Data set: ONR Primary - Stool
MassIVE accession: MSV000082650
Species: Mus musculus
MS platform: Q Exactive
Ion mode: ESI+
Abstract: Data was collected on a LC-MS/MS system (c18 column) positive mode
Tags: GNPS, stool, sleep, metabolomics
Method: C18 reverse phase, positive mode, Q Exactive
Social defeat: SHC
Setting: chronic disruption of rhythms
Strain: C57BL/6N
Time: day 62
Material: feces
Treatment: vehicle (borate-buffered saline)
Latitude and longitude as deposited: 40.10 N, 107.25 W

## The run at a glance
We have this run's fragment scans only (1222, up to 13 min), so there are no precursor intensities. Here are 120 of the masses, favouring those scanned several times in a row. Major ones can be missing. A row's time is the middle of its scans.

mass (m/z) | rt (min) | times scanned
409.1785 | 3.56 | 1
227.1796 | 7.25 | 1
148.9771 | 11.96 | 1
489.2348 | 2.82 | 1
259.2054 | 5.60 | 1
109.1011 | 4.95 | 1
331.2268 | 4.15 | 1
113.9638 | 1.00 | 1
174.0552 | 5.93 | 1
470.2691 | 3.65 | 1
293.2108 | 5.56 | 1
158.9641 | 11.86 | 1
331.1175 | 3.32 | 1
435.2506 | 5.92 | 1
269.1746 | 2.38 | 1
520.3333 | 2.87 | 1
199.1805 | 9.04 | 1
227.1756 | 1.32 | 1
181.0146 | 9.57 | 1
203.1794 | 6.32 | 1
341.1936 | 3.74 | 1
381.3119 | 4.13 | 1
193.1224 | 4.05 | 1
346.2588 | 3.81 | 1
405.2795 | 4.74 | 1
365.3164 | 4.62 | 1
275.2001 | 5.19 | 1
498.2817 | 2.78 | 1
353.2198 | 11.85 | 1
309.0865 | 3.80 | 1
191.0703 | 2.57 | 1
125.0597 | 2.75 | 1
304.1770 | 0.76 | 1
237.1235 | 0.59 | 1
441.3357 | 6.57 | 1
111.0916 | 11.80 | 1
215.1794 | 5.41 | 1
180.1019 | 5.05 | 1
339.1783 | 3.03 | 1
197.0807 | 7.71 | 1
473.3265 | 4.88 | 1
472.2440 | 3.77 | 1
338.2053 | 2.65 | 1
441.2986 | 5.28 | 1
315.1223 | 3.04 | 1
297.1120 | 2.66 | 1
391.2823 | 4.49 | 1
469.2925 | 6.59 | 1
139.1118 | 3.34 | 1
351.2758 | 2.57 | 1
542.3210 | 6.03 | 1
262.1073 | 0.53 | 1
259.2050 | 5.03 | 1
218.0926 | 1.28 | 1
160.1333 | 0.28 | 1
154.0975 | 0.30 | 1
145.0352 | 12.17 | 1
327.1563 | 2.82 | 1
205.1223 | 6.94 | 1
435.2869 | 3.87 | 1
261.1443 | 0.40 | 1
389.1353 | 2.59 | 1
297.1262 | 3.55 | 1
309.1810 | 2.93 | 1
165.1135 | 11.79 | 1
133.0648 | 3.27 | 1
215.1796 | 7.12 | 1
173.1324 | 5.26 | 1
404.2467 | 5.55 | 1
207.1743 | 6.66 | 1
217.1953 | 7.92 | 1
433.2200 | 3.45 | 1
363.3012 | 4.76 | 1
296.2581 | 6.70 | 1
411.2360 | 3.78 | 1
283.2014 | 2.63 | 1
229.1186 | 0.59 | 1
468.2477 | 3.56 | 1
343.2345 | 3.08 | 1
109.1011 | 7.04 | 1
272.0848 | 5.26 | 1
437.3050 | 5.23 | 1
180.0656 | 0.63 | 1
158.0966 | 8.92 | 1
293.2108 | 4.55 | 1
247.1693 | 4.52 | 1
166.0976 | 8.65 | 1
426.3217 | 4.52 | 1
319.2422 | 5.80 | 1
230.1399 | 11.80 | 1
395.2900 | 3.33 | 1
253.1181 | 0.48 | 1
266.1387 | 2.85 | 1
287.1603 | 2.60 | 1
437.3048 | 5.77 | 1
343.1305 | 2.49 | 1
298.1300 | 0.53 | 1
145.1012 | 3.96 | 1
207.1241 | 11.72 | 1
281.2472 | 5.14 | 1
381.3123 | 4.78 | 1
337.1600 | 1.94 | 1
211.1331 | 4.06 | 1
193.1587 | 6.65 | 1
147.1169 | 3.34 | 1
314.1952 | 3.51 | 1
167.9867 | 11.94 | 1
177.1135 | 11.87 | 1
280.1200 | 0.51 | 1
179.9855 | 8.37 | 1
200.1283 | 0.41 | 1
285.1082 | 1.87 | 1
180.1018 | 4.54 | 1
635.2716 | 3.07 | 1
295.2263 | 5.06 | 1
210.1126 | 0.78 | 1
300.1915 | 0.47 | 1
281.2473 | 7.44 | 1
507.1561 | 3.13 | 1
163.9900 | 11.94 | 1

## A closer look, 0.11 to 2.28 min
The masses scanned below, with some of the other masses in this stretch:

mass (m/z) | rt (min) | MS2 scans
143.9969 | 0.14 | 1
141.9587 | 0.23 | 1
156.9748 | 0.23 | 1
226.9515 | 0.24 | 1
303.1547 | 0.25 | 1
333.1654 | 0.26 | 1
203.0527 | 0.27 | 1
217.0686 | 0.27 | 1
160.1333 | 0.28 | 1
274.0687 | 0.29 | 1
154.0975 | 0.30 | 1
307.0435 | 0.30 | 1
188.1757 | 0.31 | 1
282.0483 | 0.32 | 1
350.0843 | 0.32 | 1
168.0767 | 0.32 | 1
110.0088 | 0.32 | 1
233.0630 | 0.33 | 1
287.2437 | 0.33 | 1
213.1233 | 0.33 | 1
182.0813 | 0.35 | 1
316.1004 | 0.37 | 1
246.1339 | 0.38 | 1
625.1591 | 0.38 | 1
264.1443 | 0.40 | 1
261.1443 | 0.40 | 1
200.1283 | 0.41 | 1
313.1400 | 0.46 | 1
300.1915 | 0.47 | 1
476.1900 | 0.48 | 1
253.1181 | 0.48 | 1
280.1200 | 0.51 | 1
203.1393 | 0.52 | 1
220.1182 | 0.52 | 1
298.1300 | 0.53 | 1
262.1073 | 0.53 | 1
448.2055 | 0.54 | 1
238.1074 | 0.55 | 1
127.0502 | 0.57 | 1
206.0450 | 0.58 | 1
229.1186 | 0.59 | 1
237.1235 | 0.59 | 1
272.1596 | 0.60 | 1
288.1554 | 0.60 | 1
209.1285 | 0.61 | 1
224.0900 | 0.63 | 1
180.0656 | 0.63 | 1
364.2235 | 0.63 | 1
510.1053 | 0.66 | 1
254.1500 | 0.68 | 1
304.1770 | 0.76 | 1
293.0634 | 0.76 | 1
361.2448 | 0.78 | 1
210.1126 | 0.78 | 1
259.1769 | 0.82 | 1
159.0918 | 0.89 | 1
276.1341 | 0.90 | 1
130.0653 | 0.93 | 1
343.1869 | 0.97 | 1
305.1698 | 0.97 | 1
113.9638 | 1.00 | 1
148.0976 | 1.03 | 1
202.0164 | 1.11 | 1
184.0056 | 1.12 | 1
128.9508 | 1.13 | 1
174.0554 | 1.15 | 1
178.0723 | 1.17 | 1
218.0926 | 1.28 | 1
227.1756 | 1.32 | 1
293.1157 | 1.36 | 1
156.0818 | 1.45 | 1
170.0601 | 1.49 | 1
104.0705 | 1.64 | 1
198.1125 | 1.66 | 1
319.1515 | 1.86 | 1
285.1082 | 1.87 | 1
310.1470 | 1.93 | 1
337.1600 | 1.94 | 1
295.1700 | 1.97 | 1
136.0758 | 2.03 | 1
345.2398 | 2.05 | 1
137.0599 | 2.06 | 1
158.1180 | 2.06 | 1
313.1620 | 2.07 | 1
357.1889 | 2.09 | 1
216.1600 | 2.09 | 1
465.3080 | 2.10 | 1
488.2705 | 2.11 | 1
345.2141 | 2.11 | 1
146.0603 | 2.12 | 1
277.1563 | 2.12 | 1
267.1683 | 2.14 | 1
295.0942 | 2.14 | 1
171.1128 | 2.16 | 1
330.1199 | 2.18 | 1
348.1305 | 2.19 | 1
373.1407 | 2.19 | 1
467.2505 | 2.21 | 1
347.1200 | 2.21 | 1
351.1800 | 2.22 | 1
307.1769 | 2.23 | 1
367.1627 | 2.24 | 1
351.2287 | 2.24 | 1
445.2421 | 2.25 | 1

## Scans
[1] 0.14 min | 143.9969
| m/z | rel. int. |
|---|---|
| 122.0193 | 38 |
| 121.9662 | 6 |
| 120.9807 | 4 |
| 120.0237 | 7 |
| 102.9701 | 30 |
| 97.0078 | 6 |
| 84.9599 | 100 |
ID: Reads as inorganic or metal-containing ion. This scan alone may not settle the call. Estimated probability 0.78.

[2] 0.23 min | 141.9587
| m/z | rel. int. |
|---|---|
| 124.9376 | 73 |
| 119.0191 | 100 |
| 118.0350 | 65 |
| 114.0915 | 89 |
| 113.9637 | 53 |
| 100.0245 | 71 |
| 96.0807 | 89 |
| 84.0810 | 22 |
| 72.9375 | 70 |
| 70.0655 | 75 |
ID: Reads as inorganic or metal-containing ion. This scan alone may not settle the call. Estimated probability 0.78.

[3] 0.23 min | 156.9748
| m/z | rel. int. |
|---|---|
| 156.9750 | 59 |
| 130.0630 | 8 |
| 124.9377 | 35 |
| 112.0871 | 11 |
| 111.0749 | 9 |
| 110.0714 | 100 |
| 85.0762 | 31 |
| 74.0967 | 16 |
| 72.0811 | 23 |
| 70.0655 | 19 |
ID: Unassigned.

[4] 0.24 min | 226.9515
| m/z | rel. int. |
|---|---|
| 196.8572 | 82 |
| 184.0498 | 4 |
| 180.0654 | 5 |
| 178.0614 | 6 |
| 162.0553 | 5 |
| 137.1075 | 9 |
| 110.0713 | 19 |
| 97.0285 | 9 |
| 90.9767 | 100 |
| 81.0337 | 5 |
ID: Reads as salt cluster ion. This scan alone may not settle the call. Estimated probability 0.95.

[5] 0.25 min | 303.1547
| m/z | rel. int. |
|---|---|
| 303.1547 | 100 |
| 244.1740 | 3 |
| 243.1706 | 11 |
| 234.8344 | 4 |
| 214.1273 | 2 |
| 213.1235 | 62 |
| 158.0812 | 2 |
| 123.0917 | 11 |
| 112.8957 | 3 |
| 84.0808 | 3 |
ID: Ion formula probably C13H23N2O6+. This scan alone may not settle the call. Estimated probability 0.71.
Peak assignments:
  303.1547 C13H23N2O6+ precursor
  213.1235 C10H17N2O3+ loss of C3H6O3
  123.0917 C7H11N2+
  84.0808 C5H10N+

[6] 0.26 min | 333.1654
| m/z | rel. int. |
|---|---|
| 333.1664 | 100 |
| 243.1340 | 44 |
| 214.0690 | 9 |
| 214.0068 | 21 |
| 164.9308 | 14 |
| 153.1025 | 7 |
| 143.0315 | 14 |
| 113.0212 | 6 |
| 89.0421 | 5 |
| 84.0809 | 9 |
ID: The ion is C14H25N2O7+. This scan alone may not settle the call.

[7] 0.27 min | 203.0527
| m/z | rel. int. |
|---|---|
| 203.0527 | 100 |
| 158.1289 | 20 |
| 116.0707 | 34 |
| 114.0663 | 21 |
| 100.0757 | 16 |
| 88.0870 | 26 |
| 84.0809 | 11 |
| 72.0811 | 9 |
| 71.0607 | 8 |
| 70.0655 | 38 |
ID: Small ions: 71.0607 C3H7N2+.

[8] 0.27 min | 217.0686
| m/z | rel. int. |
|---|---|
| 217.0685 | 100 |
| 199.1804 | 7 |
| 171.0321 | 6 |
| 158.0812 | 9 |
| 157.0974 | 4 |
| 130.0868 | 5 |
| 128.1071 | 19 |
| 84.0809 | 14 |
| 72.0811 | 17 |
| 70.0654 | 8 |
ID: Small ions: 70.0654 C4H8N+. Often a marker: 70.0654 (proline immonium); isomers are possible.

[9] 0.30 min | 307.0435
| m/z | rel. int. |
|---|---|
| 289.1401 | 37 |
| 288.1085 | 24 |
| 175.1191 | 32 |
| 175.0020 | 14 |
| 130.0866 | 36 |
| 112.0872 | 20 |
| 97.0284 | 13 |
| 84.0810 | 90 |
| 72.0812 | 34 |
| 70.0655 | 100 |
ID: Neutral losses: C5H8O4 to 175.0020. Small ions: 130.0866 C6H12NO2+, 112.0872 C5H10N3+, 97.0284 C5H5O2+, 84.0810 C5H10N+, 72.0812 C4H10N+, 70.0655 C4H8N+. Often a marker: 84.0810 (lysine or pipecolate immonium), 70.0655 (proline immonium); isomers are possible.

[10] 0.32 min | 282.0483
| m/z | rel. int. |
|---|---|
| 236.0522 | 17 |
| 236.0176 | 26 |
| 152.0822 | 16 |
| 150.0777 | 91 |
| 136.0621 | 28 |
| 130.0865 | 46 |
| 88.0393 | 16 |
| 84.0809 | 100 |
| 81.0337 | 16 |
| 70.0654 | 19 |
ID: Small ions: 150.0777 C6H8N5+, 136.0621 C5H6N5+, 130.0865 C6H12NO2+, 88.0393 C3H6NO2+, 81.0337 C5H5O+, 70.0654 C4H8N+. Often a marker: 136.0621 (protonated adenine), 70.0654 (proline immonium); isomers are possible.

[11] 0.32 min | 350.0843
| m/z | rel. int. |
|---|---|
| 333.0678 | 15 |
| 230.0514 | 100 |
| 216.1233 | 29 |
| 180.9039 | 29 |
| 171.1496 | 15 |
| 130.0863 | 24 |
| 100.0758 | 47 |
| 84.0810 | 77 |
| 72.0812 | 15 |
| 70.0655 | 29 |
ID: Small ions: 130.0863 C6H12NO2+, 100.0758 C5H10NO+, 84.0810 C5H10N+, 72.0812 C4H10N+, 70.0655 C4H8N+. Often a marker: 84.0810 (lysine or pipecolate immonium), 70.0655 (proline immonium); isomers are possible. Formula candidates: C11H21KNO9+ 0.13.

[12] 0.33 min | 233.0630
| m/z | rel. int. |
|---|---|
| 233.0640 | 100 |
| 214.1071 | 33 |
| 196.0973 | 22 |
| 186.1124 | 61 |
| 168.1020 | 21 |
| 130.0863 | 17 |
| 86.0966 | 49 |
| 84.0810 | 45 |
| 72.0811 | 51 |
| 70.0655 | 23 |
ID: Small ions: 70.0655 C4H8N+. Often a marker: 70.0655 (proline immonium); isomers are possible.

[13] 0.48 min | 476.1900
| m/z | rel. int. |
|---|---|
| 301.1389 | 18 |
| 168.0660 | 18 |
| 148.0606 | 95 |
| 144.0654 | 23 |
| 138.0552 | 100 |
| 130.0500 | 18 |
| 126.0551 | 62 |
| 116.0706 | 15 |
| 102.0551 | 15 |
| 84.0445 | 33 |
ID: [M+H]+ of C19H29N3O11; a weak lead is (anNAM)-Ae, CC(=O)NC1C2OCC(O2)C(O)C1OC(C)C(=O)NC(C)C(=O)NC(CCC(=O)O)C(=O)O or something close to it. Estimated probability 0.56. Class: Carboxylic acids and derivatives.
Peak assignments:
  301.1389 C13H21N2O6+
  168.0660 C8H10NO3+
  148.0606 C5H10NO4+
  144.0654 C6H10NO3+
  138.0552 C7H8NO2+
  130.0500 C5H8NO3+
  126.0551 C6H8NO2+
  116.0706 C5H10NO2+
  102.0551 C4H8NO2+
  84.0445 C4H6NO+

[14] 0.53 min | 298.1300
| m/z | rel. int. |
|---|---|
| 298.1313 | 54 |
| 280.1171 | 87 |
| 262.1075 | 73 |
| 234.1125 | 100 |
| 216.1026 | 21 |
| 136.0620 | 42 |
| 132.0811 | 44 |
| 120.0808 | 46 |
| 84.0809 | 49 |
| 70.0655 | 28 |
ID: Small ions: 136.0620 C5H6N5+, 132.0811 C9H10N+, 120.0808 C8H10N+, 84.0809 C5H10N+, 70.0655 C4H8N+. Often a marker: 136.0620 (protonated adenine), 120.0808 (phenylalanine immonium), 84.0809 (lysine or pipecolate immonium); isomers are possible. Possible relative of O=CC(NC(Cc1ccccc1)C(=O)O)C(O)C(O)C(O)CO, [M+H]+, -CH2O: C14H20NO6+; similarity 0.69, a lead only.

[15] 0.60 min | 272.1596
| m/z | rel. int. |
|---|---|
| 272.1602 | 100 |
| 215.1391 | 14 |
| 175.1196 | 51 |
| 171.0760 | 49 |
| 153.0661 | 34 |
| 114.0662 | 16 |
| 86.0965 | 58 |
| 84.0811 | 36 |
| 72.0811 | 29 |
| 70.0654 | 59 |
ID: Ion formula probably C12H22N3O4+. This scan alone may not settle the call. Estimated probability 0.68.
Peak assignments:
  272.1602 C12H22N3O4+ precursor
  215.1391 C10H19N2O3+ loss of C2H3NO
  171.0760 C7H11N2O3+
  153.0661 C7H9N2O2+
  114.0662 C4H8N3O+
  86.0965 C5H12N+
  84.0811 C5H10N+
  72.0811 C4H10N+
  70.0654 C4H8N+

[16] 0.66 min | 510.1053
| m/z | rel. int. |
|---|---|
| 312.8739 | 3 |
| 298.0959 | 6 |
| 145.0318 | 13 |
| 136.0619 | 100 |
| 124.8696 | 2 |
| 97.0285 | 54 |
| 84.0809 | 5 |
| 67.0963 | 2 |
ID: Ion C16H25N5O10PS+, likely [M+H]+ of C16H24N5O10PS; structure open. Estimated probability 0.83. Class: Purine nucleotides.
Peak assignments:
  145.0318 C6H9O2S+
  136.0619 C5H6N5+
  97.0285 C5H5O2+
  84.0809 C5H10N+
Structure candidates for C16H24N5O10PS [M+H]+, most likely first:
  CSCC1OC(n2cnc3c(=N)n(C4OC(COP(=O)(O)O)C(O)C4O)cnc32)C(O)C1O (in silico) 0.11
  none of these 0.89

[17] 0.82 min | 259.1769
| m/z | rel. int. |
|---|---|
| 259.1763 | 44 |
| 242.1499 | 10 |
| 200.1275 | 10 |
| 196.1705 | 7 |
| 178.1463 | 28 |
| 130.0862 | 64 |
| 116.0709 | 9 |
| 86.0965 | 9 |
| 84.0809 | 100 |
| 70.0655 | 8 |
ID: Ion C11H23N4O3+, likely [M+H]+ of C11H22N4O3; structure open. Estimated probability 0.89. Class: Carboxylic acids and derivatives.
Peak assignments:
  259.1763 C11H23N4O3+ precursor
  242.1499 C11H20N3O3+ loss of NH3
  200.1275 C10H18NO3+ loss of CH5N3
  130.0862 C6H12NO2+
  116.0709 C5H10NO2+
  86.0965 C5H12N+
  84.0809 C5H10N+
  70.0655 C4H8N+
Structure candidates for C11H22N4O3 [M+H]+, most likely first:
  Arg-C5:0, CCCCC(=O)NC(CCCNC(=N)N)C(=O)O (in silico) 0.07
  CC(C)CC(=O)NC(CCCNC(=N)N)C(=O)O (in silico) 0.03
  none of these 0.90

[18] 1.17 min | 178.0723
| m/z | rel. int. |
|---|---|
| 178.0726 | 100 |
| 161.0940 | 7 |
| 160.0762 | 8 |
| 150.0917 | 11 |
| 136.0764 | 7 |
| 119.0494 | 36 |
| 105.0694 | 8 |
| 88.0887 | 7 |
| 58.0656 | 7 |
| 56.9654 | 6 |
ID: Small ions: 105.0694 C8H9+, 58.0656 C3H8N+.

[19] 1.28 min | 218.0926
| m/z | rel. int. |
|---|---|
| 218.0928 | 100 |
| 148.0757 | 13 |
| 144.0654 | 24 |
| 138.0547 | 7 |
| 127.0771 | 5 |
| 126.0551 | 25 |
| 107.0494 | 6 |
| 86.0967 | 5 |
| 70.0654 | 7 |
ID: Ion formula probably C11H12N3O2+. Estimated probability 0.51.
Peak assignments:
  218.0928 C11H12N3O2+ precursor
  148.0757 C9H10NO+ loss of C2H2N2O
  138.0547 C7H8NO2+ loss of C4H4N2
  126.0551 C6H8NO2+ loss of C5H4N2
  107.0494 C7H7O+
  70.0654 C4H8N+

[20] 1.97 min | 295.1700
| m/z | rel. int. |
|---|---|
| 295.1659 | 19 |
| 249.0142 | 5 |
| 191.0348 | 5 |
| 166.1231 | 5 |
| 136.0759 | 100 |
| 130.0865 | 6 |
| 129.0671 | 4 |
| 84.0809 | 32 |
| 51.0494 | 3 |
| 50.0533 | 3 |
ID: Small ions: 130.0865 C6H12NO2+, 84.0809 C5H10N+. Often a marker: 84.0809 (lysine or pipecolate immonium); isomers are possible.

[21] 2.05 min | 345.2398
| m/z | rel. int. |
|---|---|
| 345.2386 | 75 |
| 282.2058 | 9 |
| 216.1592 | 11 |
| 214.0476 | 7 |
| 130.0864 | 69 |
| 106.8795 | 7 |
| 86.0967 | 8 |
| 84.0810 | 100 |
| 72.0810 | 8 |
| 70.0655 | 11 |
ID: Ion C17H33N2O5+, likely [M+H]+ of C17H32N2O5; structure open. Estimated probability 0.82.
Peak assignments:
  345.2386 C17H33N2O5+ precursor
  282.2058 C16H28NO3+ loss of CH5NO2
  216.1592 C11H22NO3+
  130.0864 C6H12NO2+
  86.0967 C5H12N+
  84.0810 C5H10N+
  72.0810 C4H10N+
  70.0655 C4H8N+
Structure candidates for C17H32N2O5 [M+H]+, most likely first:
  NCCCCC(NC(=O)CCCCCCCCCC(=O)O)C(=O)O (in silico) 0.15
  none of these 0.85

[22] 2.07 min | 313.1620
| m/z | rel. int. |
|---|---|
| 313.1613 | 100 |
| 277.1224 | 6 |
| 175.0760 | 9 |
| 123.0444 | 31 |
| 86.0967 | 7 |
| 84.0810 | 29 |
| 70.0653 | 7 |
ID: Small ions: 86.0967 C5H12N+, 84.0810 C5H10N+, 70.0653 C4H8N+. Often a marker: 86.0967 (leucine or isoleucine immonium), 84.0810 (lysine or pipecolate immonium), 70.0653 (proline immonium); isomers are possible.

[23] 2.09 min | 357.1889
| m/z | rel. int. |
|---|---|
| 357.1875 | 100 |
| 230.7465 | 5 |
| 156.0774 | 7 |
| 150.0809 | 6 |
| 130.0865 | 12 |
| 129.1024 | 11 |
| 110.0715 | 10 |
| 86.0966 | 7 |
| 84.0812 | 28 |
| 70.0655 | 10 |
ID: Small ions: 130.0865 C6H12NO2+, 129.1024 C6H13N2O+, 110.0715 C5H8N3+, 86.0966 C5H12N+, 84.0812 C5H10N+, 70.0655 C4H8N+. Often a marker: 110.0715 (histidine immonium), 86.0966 (leucine or isoleucine immonium), 84.0812 (lysine or pipecolate immonium); isomers are possible.

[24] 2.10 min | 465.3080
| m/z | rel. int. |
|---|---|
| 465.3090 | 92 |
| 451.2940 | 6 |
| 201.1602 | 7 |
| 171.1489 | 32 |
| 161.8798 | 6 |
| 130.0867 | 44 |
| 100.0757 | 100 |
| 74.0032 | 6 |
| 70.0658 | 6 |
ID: Ion C24H41N4O5+, likely [M+H]+ of C24H40N4O5; structure open. This scan alone may not settle the call. Estimated probability 0.71.
Peak assignments:
  465.3090 C24H41N4O5+ precursor
  201.1602 C10H21N2O2+
  171.1489 C9H19N2O+
  130.0867 C6H12NO2+
  100.0757 C5H10NO+
  70.0658 C4H8N+

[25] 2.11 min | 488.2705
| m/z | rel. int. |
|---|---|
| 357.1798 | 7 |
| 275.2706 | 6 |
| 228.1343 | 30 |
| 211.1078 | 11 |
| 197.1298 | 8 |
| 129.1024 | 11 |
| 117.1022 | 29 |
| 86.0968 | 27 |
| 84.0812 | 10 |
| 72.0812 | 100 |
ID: Ion C21H38N5O8+, likely [M+H]+ of C21H37N5O8; structure open. Estimated probability 0.90.
Peak assignments:
  275.2706 C15H35N2O2+
  228.1343 C10H18N3O3+
  211.1078 C10H15N2O3+
  129.1024 C6H13N2O+
  117.1022 C5H13N2O+
  86.0968 C5H12N+
  84.0812 C5H10N+
  72.0812 C4H10N+
Structure candidates for C21H37N5O8 [M+H]+, most likely first:
  CC(C)CC(NC(=O)C(CCC(=O)O)NC(=O)C(CCC(N)=O)NC(=O)C(N)C(C)C)C(=O)O (in silico) 0.09
  CCC(C)C(NC(=O)C(CCC(=O)O)NC(=O)C(CCC(N)=O)NC(=O)C(N)C(C)C)C(=O)O (in silico) 0.04
  none of these 0.87

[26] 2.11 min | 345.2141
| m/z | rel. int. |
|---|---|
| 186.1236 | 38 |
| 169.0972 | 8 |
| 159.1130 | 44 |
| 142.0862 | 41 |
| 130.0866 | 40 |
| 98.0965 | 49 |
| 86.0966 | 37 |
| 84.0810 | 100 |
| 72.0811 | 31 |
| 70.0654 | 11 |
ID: Ion C15H29N4O5+, likely [M+H]+ of C15H28N4O5; structure open. This scan alone may not settle the call. Estimated probability 0.88.
Peak assignments:
  186.1236 C8H16N3O2+
  169.0972 C8H13N2O2+
  159.1130 C7H15N2O2+
  142.0862 C7H12NO2+
  130.0866 C6H12NO2+
  98.0965 C6H12N+
  86.0966 C5H12N+
  84.0810 C5H10N+
  72.0811 C4H10N+
  70.0654 C4H8N+

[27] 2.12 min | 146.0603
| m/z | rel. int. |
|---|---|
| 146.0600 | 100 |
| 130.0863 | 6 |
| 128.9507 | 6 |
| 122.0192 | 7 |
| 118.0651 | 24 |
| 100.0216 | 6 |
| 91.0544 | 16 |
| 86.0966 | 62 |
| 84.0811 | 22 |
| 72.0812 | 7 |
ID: Ion formula probably C9H8NO+.

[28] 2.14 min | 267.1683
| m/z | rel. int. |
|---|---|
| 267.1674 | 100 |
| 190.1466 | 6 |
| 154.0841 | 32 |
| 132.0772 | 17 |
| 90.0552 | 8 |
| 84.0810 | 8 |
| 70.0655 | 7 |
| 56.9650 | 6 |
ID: Ion formula probably C12H24N2NaO3+. This ion alone may not settle the call. Estimated probability 0.51.
Peak assignments:
  267.1674 C12H24N2NaO3+ precursor
  190.1466 C12H18N2+•
  154.0841 C6H13NNaO2+
  90.0552 C3H8NO2+
  84.0810 C5H10N+
  70.0655 C4H8N+

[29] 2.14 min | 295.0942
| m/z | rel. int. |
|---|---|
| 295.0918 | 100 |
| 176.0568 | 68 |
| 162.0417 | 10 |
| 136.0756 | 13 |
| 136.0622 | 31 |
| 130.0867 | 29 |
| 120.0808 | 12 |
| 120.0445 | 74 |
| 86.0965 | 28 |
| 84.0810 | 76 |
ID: Small ions: 136.0756 C8H10NO+, 136.0622 C5H6N5+, 130.0867 C6H12NO2+, 120.0808 C8H10N+, 86.0965 C5H12N+, 84.0810 C5H10N+. Often a marker: 136.0756 (tyrosine immonium), 136.0622 (protonated adenine), 120.0808 (phenylalanine immonium); isomers are possible. Formula candidates: C14H11N6O2+ 0.13.

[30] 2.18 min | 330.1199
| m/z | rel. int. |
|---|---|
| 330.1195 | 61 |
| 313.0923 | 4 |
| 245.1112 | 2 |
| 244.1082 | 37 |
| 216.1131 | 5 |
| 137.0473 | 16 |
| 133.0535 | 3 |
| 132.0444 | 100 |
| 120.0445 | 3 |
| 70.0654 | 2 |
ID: Unassigned.

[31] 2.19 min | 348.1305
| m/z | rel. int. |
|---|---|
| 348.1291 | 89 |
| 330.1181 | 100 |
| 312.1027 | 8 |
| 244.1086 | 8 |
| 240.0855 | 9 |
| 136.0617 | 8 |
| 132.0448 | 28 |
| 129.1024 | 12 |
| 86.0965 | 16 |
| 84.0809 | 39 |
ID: Small ions: 136.0617 C5H6N5+, 129.1024 C6H13N2O+, 86.0965 C5H12N+, 84.0809 C5H10N+. Often a marker: 86.0965 (leucine or isoleucine immonium), 84.0809 (lysine or pipecolate immonium); isomers are possible.

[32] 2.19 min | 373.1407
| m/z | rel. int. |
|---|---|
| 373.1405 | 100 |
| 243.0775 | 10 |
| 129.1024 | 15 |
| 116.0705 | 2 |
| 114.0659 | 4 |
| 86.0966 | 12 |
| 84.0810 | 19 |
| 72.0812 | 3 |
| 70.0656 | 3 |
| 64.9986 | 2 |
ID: Small ions: 129.1024 C6H13N2O+, 116.0705 C5H10NO2+, 114.0659 C4H8N3O+, 86.0966 C5H12N+, 84.0810 C5H10N+, 72.0812 C4H10N+, 70.0656 C4H8N+. Often a marker: 86.0966 (leucine or isoleucine immonium), 84.0810 (lysine or pipecolate immonium), 70.0656 (proline immonium); isomers are possible.

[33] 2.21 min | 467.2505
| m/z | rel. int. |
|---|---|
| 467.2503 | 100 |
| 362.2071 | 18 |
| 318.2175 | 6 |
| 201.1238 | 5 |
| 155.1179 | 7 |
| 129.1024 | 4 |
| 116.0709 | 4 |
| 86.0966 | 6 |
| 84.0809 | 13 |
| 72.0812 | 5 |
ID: Ion formula probably C22H35N4O7+. This scan alone may not settle the call. Estimated probability 0.71.
Peak assignments:
  467.2503 C22H35N4O7+ precursor
  362.2071 C19H28N3O4+
  318.2175 C18H28N3O2+
  201.1238 C9H17N2O3+
  155.1179 C8H15N2O+
  129.1024 C6H13N2O+
  116.0709 C5H10NO2+
  86.0966 C5H12N+
  84.0809 C5H10N+
  72.0812 C4H10N+

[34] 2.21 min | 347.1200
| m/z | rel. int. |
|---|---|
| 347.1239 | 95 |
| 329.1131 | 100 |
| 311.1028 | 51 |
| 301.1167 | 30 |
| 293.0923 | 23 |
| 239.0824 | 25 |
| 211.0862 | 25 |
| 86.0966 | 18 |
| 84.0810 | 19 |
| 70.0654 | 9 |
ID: Small ions: 86.0966 C5H12N+, 84.0810 C5H10N+, 70.0654 C4H8N+. Often a marker: 86.0966 (leucine or isoleucine immonium), 84.0810 (lysine or pipecolate immonium); isomers are possible.

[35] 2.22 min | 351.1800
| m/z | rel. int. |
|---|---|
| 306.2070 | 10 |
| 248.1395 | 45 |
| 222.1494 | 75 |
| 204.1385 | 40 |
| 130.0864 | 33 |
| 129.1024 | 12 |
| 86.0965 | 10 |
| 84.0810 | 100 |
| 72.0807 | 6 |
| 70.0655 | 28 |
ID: Small ions: 130.0864 C6H12NO2+, 129.1024 C6H13N2O+, 86.0965 C5H12N+, 84.0810 C5H10N+, 72.0807 C4H10N+, 70.0655 C4H8N+. Often a marker: 84.0810 (lysine or pipecolate immonium), 70.0655 (proline immonium); isomers are possible.

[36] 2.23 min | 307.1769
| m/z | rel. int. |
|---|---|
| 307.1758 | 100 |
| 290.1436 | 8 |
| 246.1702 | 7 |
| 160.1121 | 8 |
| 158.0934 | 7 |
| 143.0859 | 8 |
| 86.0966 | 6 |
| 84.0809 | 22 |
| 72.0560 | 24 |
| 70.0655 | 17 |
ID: Ion C15H23N4O3+, likely [M+H]+ of C15H22N4O3; structure open. Estimated probability 0.74.
Peak assignments:
  307.1758 C15H23N4O3+ precursor
  160.1121 C11H14N+
  158.0934 C6H12N3O2+
  143.0859 C11H11+
  86.0966 C5H12N+
  84.0809 C5H10N+
  70.0655 C4H8N+

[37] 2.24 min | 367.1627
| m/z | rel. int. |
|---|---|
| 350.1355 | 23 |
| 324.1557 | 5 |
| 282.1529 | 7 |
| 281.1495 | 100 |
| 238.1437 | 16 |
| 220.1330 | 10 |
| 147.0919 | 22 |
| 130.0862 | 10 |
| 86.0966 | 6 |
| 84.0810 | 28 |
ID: Neutral losses: NH3 to 350.1355. Small ions: 147.0919 C9H11N2+, 130.0862 C6H12NO2+, 86.0966 C5H12N+, 84.0810 C5H10N+. Often a marker: 84.0810 (lysine or pipecolate immonium); isomers are possible. Formula candidates: C19H24N2NaO4+ 0.42; C16H23N4O6+ 0.14.

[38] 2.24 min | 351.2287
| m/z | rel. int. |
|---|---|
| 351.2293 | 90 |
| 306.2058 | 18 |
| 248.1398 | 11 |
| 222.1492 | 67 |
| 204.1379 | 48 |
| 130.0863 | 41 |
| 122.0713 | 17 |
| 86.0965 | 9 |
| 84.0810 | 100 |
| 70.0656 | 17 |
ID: Small ions: 130.0863 C6H12NO2+, 122.0713 C6H8N3+, 86.0965 C5H12N+, 84.0810 C5H10N+, 70.0656 C4H8N+. Often a marker: 84.0810 (lysine or pipecolate immonium), 70.0656 (proline immonium); isomers are possible. Formula candidates: C19H31N2O4+ 0.40.

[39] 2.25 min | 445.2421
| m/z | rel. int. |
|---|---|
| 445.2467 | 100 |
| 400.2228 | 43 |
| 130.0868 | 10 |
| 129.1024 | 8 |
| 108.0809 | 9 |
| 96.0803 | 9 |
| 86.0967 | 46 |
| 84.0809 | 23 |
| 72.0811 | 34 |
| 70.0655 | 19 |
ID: Small ions: 130.0868 C6H12NO2+, 129.1024 C6H13N2O+, 108.0809 C7H10N+, 96.0803 C6H10N+, 86.0967 C5H12N+, 84.0809 C5H10N+, 72.0811 C4H10N+, 70.0655 C4H8N+. Often a marker: 86.0967 (leucine or isoleucine immonium), 84.0809 (lysine or pipecolate immonium), 70.0655 (proline immonium); isomers are possible.

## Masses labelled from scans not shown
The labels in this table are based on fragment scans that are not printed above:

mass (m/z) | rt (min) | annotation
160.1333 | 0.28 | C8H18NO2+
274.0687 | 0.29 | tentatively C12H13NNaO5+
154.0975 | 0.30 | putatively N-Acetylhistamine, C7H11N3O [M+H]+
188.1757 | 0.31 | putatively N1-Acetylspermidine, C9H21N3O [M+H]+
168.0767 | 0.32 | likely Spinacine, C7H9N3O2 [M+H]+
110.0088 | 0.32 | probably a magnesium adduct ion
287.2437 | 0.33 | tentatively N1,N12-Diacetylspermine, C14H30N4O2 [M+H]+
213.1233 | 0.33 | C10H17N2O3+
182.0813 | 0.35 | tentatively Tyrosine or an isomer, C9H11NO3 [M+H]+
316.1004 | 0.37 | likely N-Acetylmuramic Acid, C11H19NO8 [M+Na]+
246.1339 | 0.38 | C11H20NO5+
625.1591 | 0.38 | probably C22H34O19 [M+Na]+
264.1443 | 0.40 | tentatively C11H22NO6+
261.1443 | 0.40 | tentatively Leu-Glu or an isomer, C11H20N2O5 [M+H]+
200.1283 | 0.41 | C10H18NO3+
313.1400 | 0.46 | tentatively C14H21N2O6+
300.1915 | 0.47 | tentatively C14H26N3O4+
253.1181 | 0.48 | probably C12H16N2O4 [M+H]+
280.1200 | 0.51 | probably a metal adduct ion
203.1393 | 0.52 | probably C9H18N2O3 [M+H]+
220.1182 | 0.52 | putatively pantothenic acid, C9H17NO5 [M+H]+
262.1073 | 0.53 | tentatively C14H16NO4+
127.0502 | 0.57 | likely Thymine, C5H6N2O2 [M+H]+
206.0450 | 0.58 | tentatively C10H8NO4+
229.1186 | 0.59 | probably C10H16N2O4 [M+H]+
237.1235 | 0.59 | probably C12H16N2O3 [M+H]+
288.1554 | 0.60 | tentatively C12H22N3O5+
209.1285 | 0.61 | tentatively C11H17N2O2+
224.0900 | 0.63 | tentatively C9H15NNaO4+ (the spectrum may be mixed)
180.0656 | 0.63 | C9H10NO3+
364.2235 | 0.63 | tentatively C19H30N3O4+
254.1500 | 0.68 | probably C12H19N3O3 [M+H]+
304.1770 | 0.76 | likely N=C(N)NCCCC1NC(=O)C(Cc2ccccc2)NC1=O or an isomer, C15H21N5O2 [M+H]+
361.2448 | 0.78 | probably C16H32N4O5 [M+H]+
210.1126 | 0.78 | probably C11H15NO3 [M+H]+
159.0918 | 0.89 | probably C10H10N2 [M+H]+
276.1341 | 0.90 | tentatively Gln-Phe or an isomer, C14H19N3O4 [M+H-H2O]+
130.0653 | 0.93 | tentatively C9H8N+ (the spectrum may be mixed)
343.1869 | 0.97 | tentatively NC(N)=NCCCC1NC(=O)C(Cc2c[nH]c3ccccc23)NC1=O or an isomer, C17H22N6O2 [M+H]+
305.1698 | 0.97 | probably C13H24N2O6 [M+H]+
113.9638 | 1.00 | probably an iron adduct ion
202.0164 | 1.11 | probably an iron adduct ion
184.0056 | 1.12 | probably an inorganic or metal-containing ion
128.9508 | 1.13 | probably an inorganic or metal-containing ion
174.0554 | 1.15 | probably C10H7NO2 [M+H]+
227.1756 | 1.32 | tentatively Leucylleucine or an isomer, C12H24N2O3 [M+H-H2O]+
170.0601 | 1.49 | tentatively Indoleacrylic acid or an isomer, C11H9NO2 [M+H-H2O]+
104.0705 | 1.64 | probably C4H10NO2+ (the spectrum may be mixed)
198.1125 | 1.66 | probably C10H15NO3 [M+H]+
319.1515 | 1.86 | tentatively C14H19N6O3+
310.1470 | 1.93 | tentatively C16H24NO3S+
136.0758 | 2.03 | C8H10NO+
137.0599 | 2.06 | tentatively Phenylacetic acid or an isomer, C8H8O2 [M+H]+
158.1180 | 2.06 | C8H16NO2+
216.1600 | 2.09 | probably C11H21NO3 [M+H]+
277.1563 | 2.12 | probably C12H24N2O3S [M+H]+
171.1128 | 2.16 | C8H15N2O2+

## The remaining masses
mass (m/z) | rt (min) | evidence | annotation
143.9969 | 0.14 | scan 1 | probably an inorganic or metal-containing ion
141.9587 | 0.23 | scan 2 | probably an inorganic or metal-containing ion
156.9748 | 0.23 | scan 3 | no label
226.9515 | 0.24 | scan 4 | probably a salt cluster ion
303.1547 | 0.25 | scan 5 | tentatively C13H23N2O6+
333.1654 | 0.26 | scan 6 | probably C14H25N2O7+
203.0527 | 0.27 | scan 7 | no label
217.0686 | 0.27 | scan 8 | no label
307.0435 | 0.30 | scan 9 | no label
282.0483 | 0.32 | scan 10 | no label
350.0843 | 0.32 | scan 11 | no label
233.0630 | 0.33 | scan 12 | no label
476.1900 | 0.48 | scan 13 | tentatively (anNAM)-Ae or an isomer, C19H29N3O11 [M+H]+
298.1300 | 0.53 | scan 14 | no label
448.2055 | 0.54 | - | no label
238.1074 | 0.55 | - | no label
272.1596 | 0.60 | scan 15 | tentatively C12H22N3O4+
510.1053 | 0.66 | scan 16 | probably C16H24N5O10PS [M+H]+
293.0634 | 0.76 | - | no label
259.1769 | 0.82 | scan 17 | probably C11H22N4O3 [M+H]+
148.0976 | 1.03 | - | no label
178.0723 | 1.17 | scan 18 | no label
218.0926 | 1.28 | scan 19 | tentatively C11H12N3O2+
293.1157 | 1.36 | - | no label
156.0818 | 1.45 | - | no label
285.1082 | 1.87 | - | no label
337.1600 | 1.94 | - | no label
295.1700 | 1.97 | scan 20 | no label
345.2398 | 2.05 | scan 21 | probably C17H32N2O5 [M+H]+
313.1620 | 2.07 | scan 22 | no label
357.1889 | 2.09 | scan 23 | no label
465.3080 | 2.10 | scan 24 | probably C24H40N4O5 [M+H]+
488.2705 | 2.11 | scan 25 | probably C21H37N5O8 [M+H]+
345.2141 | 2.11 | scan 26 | probably C15H28N4O5 [M+H]+
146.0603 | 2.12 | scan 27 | tentatively C9H8NO+
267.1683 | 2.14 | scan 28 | tentatively C12H24N2NaO3+
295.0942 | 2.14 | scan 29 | no label
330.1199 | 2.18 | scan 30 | no label
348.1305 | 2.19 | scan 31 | no label
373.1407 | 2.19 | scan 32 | no label
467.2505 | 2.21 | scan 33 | tentatively C22H35N4O7+
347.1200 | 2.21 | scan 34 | no label
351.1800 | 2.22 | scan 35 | no label
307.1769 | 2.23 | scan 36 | probably C15H22N4O3 [M+H]+
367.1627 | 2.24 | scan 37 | no label
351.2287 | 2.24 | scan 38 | no label
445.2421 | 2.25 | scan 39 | no label